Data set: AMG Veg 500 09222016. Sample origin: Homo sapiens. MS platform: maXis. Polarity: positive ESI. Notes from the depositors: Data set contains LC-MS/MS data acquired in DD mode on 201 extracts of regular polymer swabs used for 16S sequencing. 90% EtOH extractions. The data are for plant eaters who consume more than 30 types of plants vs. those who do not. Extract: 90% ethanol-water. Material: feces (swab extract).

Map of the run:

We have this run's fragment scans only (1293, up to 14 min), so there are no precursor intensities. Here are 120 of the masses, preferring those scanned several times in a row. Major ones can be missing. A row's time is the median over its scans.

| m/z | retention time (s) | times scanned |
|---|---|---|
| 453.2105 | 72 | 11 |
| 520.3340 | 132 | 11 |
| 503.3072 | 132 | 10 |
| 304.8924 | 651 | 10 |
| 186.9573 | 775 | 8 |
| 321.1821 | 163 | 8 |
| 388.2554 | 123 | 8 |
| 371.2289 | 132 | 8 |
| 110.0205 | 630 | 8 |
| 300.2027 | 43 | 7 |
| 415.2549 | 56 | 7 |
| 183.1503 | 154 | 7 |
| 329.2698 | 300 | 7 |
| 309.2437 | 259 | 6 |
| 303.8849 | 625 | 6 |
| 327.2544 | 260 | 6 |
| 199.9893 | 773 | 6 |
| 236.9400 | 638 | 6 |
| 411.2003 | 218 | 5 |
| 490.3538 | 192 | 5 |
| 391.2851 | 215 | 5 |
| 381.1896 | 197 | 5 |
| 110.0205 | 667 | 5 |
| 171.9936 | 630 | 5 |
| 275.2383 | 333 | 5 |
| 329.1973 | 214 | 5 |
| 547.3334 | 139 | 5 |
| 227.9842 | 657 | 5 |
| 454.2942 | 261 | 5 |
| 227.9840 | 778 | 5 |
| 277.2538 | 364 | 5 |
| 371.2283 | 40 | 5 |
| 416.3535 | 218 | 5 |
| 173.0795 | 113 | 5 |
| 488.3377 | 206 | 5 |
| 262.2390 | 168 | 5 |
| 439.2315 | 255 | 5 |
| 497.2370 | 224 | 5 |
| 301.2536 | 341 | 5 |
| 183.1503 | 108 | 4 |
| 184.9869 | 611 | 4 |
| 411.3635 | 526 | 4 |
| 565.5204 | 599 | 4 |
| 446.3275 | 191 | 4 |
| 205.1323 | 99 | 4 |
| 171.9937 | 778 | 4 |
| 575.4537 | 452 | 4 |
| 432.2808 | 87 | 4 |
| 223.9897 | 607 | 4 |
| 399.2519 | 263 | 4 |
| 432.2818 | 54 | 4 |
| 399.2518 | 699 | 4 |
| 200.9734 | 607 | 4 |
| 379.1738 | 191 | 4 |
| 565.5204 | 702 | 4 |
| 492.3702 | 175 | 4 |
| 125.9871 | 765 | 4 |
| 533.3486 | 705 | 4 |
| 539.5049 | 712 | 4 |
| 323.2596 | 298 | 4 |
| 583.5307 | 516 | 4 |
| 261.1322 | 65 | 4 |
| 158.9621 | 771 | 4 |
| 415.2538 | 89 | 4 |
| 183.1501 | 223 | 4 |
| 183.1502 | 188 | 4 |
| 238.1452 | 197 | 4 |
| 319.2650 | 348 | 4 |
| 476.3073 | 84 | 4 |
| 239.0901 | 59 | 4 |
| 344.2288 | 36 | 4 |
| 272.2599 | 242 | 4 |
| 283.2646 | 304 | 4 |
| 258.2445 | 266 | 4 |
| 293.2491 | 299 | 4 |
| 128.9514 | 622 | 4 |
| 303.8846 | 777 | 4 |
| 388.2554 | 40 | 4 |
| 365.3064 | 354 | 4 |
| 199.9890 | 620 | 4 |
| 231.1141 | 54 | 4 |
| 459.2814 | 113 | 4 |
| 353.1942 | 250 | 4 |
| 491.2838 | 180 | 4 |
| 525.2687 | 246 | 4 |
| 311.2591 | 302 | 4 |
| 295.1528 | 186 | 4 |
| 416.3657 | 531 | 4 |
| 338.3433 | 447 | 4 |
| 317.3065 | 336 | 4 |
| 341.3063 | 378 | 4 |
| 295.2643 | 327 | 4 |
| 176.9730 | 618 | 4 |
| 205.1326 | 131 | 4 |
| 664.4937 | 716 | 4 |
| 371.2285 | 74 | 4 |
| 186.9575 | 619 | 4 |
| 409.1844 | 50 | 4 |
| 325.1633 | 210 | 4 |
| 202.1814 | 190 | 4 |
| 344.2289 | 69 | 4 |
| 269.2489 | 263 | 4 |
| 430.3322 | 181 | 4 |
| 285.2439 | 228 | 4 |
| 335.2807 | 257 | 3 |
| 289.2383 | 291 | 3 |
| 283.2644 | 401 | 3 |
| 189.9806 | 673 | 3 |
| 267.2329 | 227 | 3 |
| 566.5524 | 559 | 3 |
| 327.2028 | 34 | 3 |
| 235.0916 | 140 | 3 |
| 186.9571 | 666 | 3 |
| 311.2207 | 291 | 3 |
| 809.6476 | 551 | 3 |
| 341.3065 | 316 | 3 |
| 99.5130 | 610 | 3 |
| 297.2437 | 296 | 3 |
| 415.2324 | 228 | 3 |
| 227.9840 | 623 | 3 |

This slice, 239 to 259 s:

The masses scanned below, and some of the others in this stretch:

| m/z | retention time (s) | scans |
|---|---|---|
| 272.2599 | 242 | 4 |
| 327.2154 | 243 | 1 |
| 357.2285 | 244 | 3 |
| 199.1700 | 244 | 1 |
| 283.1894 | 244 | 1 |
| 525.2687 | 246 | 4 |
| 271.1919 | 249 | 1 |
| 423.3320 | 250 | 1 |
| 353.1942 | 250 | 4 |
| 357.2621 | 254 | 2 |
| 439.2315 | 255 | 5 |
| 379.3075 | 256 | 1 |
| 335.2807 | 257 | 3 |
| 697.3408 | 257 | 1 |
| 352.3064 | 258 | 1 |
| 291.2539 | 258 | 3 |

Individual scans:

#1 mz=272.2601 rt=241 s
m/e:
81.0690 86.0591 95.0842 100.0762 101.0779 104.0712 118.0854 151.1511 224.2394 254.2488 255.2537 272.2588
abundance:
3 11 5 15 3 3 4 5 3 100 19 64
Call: Tentative composition C16H34NO2+. A better scan would help confirm this.
Annotated peaks:
- 272.2588 C16H34NO2+ precursor
- 254.2488 C16H32NO+
- 100.0762 C5H10NO+

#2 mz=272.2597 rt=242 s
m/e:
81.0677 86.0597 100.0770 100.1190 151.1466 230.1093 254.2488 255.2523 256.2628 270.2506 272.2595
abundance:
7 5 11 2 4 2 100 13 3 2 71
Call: Tentative composition C16H34NO2+. A better scan would help confirm this.
Annotated peaks:
- 272.2595 C16H34NO2+ precursor
- 254.2488 C16H32NO+
- 100.0770 C5H10NO+
- 86.0597 C4H8NO+

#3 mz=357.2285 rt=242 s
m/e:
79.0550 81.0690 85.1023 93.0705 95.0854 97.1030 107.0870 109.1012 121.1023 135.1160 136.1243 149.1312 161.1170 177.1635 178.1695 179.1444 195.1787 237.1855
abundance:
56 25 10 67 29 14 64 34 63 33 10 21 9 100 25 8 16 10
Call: Ion C19H33O6+, likely [M+H]+ of C19H32O6; structure open.
Annotated peaks:
- 237.1855 C15H25O2+
- 179.1444 C12H19O+
- 177.1635 C13H21+
- 161.1170 C8H17O3+
- 121.1023 C9H13+
- 109.1012 C8H13+
- 95.0854 C7H11+
- 93.0705 C7H9+
- 85.1023 C6H13+
- 79.0550 C6H7+

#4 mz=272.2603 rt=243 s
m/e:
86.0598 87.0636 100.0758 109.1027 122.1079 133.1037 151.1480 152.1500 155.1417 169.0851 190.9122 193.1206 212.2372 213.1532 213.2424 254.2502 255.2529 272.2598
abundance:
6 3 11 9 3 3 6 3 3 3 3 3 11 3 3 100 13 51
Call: Tentative composition C16H34NO2+. A better scan would help confirm this.

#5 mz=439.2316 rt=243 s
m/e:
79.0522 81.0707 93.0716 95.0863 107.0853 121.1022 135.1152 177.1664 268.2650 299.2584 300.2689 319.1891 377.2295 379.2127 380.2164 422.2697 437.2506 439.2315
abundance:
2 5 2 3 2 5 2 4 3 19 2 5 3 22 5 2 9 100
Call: Ion C21H36NaO8+, likely [M+Na]+ of C21H36O8; structure open.
Annotated peaks:
- 439.2315 C21H36NaO8+ precursor
- 379.2127 C21H31O6+
- 377.2295 C20H34NaO5+
- 319.1891 C17H28NaO4+
- 299.2584 C18H35O3+
- 121.1022 C9H13+
- 107.0853 C8H11+
- 95.0863 C7H11+
- 81.0707 C6H9+

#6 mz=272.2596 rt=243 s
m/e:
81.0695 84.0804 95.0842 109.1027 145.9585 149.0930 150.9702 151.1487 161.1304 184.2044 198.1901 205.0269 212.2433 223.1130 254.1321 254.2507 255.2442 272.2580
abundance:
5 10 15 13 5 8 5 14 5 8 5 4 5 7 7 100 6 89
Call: Composition C16H34NO2+; not identified further. A better scan would help confirm this.

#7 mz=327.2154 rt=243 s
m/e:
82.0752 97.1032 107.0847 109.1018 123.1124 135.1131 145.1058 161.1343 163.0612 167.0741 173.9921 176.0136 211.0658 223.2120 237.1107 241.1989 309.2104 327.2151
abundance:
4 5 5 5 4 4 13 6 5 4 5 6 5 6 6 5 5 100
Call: Tentative composition C16H32NaO5+. Another ion of the same compound would help confirm this.

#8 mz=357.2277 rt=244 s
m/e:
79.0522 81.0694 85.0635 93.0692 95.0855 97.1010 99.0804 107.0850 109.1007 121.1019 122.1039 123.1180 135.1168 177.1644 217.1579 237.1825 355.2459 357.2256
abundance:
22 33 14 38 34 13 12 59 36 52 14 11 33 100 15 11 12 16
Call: Ion C19H33O6+, likely [M+H]+ of C19H32O6; structure open. A better scan would help confirm this.
Annotated peaks:
- 357.2256 C19H33O6+ precursor
- 177.1644 C13H21+
- 135.1168 C10H15+
- 123.1180 C9H15+
- 121.1019 C9H13+
- 109.1007 C8H13+
- 107.0850 C8H11+
- 99.0804 C6H11O+
- 97.1010 C7H13+
- 95.0855 C7H11+
- 93.0692 C7H9+
- 81.0694 C6H9+

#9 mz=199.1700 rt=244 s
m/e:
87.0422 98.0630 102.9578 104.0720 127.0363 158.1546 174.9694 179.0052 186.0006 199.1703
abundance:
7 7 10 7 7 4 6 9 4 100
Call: Composition C12H23O2+; not identified further. A better scan would help confirm this.

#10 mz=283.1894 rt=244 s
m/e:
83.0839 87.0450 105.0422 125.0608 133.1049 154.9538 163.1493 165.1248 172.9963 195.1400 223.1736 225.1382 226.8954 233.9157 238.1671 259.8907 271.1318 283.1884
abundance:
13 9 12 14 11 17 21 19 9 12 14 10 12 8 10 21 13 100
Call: Precursor loses CH3NO to 238.1671. Small ions: 87.0450 C4H7O2+. No formula scored well. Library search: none.

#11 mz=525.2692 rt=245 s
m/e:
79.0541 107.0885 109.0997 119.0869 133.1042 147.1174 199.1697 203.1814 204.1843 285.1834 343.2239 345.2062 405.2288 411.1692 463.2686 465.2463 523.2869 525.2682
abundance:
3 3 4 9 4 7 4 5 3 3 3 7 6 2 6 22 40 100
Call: Precursor loses C6H12O6 to 345.2062. Small ions: 147.1174 C11H15+, 79.0541 C6H7+. No formula scored well. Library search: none.

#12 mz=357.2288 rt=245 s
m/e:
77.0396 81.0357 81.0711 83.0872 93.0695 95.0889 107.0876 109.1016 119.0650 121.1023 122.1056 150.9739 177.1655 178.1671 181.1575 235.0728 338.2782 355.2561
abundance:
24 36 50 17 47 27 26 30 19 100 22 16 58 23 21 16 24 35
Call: Ion C19H33O6+, likely [M+H]+ of C19H32O6; structure open.

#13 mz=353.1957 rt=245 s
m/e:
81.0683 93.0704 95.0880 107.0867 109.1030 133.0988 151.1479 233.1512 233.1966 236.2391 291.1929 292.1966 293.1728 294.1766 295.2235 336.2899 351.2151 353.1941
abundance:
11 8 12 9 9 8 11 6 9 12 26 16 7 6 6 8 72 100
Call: Tentative composition C17H30NaO6+. A better scan would help confirm this.

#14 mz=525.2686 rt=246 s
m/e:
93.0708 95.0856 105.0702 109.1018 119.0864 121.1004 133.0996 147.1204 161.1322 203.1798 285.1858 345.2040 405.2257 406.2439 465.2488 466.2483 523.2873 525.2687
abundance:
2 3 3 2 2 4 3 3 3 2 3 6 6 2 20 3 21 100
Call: Precursor loses C2H4O2 to 465.2488, C6H12O6 to 345.2040. Small ions: 161.1322 C12H17+, 119.0864 C9H11+, 109.1018 C8H13+, 105.0702 C8H9+, 95.0856 C7H11+. No formula scored well. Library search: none.

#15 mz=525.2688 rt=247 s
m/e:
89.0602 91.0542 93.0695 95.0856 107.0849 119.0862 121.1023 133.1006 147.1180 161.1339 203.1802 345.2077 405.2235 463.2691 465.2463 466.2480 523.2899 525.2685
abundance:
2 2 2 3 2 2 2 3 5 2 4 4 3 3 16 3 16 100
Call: Precursor loses C2H4O2 to 465.2463. Small ions: 119.0862 C9H11+, 95.0856 C7H11+, 93.0695 C7H9+, 91.0542 C7H7+, 89.0602 C4H9O2+. No formula scored well. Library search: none.

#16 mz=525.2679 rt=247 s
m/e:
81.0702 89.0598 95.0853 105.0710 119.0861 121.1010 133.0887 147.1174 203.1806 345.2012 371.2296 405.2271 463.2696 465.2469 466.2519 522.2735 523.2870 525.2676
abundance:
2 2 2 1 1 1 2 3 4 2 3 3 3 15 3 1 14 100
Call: Tentative composition C25H42NaO10+. Another ion of the same compound would help confirm this.
Annotated peaks:
- 525.2676 C25H42NaO10+ precursor
- 465.2469 C23H38NaO8+
- 463.2696 C24H40NaO7+
- 371.2296 C16H35O9+
- 203.1806 C15H23+
- 147.1174 C11H15+
- 121.1010 C9H13+
- 119.0861 C9H11+
- 105.0710 C8H9+
- 95.0853 C7H11+
- 89.0598 C4H9O2+
- 81.0702 C6H9+

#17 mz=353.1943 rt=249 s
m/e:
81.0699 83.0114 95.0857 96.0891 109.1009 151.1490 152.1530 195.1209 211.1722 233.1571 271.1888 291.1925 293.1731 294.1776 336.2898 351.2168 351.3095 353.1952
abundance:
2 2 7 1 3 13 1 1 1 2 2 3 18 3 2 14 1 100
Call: Ion C17H30NaO6+, likely [M+Na]+ of C17H30O6; structure open.
Possible structures for C17H30O6 [M+Na]+ (probability):
- (3,7-diacetyloxy-2,8-dimethylnonan-5-yl) acetate, CC(=O)OC(CC(OC(C)=O)C(C)C)CC(OC(C)=O)C(C)C 0.11
- 2,2-bis(acetyloxymethyl)nonyl acetate, CCCCCCCC(COC(C)=O)(COC(C)=O)COC(C)=O 0.11
- something else 0.78
Annotated peaks:
- 353.1952 C17H30NaO6+ precursor
- 293.1731 C15H26NaO4+
- 271.1888 C13H28NaO4+
- 151.1490 C11H19+
- 109.1009 C8H13+
- 95.0857 C7H11+
- 83.0114 C2H4NaO2+
- 81.0699 C6H9+

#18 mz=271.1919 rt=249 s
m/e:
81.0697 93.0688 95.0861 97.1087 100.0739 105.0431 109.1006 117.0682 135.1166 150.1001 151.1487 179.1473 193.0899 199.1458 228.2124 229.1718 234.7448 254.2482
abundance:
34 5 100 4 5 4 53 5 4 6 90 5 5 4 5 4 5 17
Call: Ion C15H27O4+, likely [M+H]+ of C15H26O4; structure open. A better scan would help confirm this.
Annotated peaks:
- 151.1487 C11H19+
- 135.1166 C10H15+
- 109.1006 C8H13+
- 95.0861 C7H11+
- 81.0697 C6H9+

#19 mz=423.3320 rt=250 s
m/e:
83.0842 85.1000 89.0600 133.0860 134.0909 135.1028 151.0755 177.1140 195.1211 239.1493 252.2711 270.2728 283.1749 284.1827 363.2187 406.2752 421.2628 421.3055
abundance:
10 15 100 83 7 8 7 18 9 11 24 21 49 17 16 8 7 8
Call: Ion C22H47O7+, likely [M+H]+ of C22H46O7; structure open. Likely class: Organooxygen compounds. A better scan would help confirm this.
Possible structures for C22H46O7 [M+H]+ (probability):
- CCCCCCCCCCOCCOCCOCCOCCOCCOCCO 0.36
- something else 0.64
Annotated peaks:
- 283.1749 C12H27O7+
- 239.1493 C10H23O6+
- 151.0755 C9H11O2+
- 135.1028 C6H15O3+
- 133.0860 C6H13O3+
- 89.0600 C4H9O2+

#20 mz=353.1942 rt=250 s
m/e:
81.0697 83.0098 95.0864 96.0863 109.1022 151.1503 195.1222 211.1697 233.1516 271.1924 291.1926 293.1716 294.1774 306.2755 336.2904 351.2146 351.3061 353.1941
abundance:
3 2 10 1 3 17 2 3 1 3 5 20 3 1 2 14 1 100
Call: Tentative composition C17H30NaO6+. A better scan would help confirm this.

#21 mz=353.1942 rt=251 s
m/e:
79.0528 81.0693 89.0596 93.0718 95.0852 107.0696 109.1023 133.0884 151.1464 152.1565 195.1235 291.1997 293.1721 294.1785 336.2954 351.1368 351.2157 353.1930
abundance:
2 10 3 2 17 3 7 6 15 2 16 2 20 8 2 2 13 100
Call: Tentative composition C17H30NaO6+. A better scan would help confirm this.
Annotated peaks:
- 353.1930 C17H30NaO6+ precursor
- 293.1721 C15H26NaO4+
- 195.1235 C8H19O5+
- 109.1023 C8H13+
- 107.0696 C4H11O3+
- 95.0852 C7H11+
- 89.0596 C4H9O2+
- 81.0693 C6H9+

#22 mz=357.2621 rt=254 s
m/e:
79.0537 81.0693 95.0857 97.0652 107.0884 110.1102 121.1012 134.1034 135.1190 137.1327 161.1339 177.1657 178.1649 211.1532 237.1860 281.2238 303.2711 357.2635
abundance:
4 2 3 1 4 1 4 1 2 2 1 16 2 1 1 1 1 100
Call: Tentative composition C18H38NaO5+. Another ion of the same compound would help confirm this.

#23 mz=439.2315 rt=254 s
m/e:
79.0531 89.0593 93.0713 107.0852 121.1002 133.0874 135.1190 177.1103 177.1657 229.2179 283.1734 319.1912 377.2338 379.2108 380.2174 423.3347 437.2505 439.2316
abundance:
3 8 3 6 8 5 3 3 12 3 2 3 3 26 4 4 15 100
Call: Tentative composition C21H36NaO8+. A better scan would help confirm this.

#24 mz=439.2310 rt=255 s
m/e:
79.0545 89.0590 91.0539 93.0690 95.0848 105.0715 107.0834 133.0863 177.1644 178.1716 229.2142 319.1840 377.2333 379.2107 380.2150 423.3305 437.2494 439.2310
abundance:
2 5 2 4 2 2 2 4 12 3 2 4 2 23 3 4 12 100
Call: Tentative composition C21H36NaO8+. A better scan would help confirm this.
Annotated peaks:
- 439.2310 C21H36NaO8+ precursor
- 379.2107 C19H32NaO6+
- 177.1644 C13H21+
- 133.0863 C6H13O3+
- 95.0848 C7H11+
- 91.0539 C7H7+
- 89.0590 C4H9O2+
- 79.0545 C6H7+

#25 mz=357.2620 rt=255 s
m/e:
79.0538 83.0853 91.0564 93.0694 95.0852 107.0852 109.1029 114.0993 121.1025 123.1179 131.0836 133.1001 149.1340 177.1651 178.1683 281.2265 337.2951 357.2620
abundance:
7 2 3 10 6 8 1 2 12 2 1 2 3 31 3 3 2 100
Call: Ion C18H38NaO5+, likely [M+Na]+ of C18H38O5; structure open. Likely class: Organooxygen compounds. Another ion of the same compound would help confirm this.
Annotated peaks:
- 357.2620 C18H38NaO5+ precursor
- 177.1651 C13H21+
- 123.1179 C9H15+
- 121.1025 C9H13+
- 107.0852 C8H11+
- 95.0852 C7H11+
- 93.0694 C7H9+
- 83.0853 C6H11+
- 79.0538 C6H7+

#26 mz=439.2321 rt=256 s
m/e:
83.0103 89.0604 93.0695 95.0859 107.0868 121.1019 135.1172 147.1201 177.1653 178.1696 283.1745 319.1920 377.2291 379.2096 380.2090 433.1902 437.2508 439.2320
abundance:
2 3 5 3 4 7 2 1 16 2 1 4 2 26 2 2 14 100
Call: Ion C21H36NaO8+, likely [M+Na]+ of C21H36O8; structure open. Likely class: Carboxylic acids and derivatives.
Annotated peaks:
- 439.2320 C21H36NaO8+ precursor
- 379.2096 C19H32NaO6+
- 319.1920 C19H27O4+
- 135.1172 C10H15+
- 121.1019 C9H13+
- 107.0868 C8H11+
- 95.0859 C7H11+
- 93.0695 C7H9+
- 89.0604 C4H9O2+
- 83.0103 C2H4NaO2+

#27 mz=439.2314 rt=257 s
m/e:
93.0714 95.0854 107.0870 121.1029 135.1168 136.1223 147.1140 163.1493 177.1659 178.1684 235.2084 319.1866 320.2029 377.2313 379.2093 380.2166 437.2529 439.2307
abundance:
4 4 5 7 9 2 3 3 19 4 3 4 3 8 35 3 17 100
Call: Tentative composition C21H36NaO8+. A better scan would help confirm this.

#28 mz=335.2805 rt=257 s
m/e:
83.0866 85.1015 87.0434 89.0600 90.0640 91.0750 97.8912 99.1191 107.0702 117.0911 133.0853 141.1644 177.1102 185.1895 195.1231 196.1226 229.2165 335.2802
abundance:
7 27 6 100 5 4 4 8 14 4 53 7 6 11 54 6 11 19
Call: Comes out with scan 25, and the two masses fit one molecule, C18H38O5, as [M+Na]+ there and [M+H]+ here. Tentatively 2-[2-[2-(2-decoxyethoxy)ethoxy]ethoxy]ethanol, CCCCCCCCCCOCCOCCOCCOCCO or a related isomer (C18H38O5, [M+H]+). Likely class: Organooxygen compounds.
Annotated peaks:
- 335.2802 C18H39O5+ precursor
- 229.2165 C14H29O2+
- 195.1231 C8H19O5+
- 141.1644 C10H21+
- 107.0702 C4H11O3+
- 91.0750 C4H11O2+
- 87.0434 C4H7O2+
- 85.1015 C6H13+
- 83.0866 C6H11+

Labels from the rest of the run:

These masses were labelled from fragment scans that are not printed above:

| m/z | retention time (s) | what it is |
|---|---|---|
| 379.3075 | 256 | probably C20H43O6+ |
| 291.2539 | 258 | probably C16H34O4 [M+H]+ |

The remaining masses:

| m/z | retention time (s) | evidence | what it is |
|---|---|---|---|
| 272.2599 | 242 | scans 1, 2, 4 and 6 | tentatively C16H34NO2+ |
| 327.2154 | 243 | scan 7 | tentatively C16H32NaO5+ |
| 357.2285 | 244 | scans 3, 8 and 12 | probably C19H32O6 [M+H]+ |
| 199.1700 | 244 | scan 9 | probably C12H23O2+ |
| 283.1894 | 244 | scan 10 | not assigned |
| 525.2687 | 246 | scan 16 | tentatively C25H42NaO10+ |
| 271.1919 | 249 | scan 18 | probably C15H26O4 [M+H]+ |
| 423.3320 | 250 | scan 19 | probably C22H46O7 [M+H]+ |
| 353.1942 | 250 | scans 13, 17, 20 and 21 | probably C17H30O6 [M+Na]+ |
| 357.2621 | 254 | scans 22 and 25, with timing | probably [M+Na]+ of the molecule that gives 335.2807 (C18H38O5), usually a lab contaminant |
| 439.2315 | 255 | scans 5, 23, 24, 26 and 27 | probably C21H36O8 [M+Na]+ |
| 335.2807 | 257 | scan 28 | tentatively 2-[2-[2-(2-decoxyethoxy)ethoxy]ethoxy]ethanol or an isomer, C18H38O5 [M+H]+, usually a lab contaminant |
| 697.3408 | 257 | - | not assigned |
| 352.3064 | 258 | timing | probably [M+NH4]+ of the molecule that gives 335.2807 (C18H38O5), usually a lab contaminant |

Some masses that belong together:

- At 257 s, 3 masses probably come from one molecule, tentatively 2-[2-[2-(2-decoxyethoxy)ethoxy]ethoxy]ethanol or an isomer (C18H38O5), usually a lab contaminant: 335.2807 [M+H]+, 357.2621 [M+Na]+ and 352.3064 [M+NH4]+.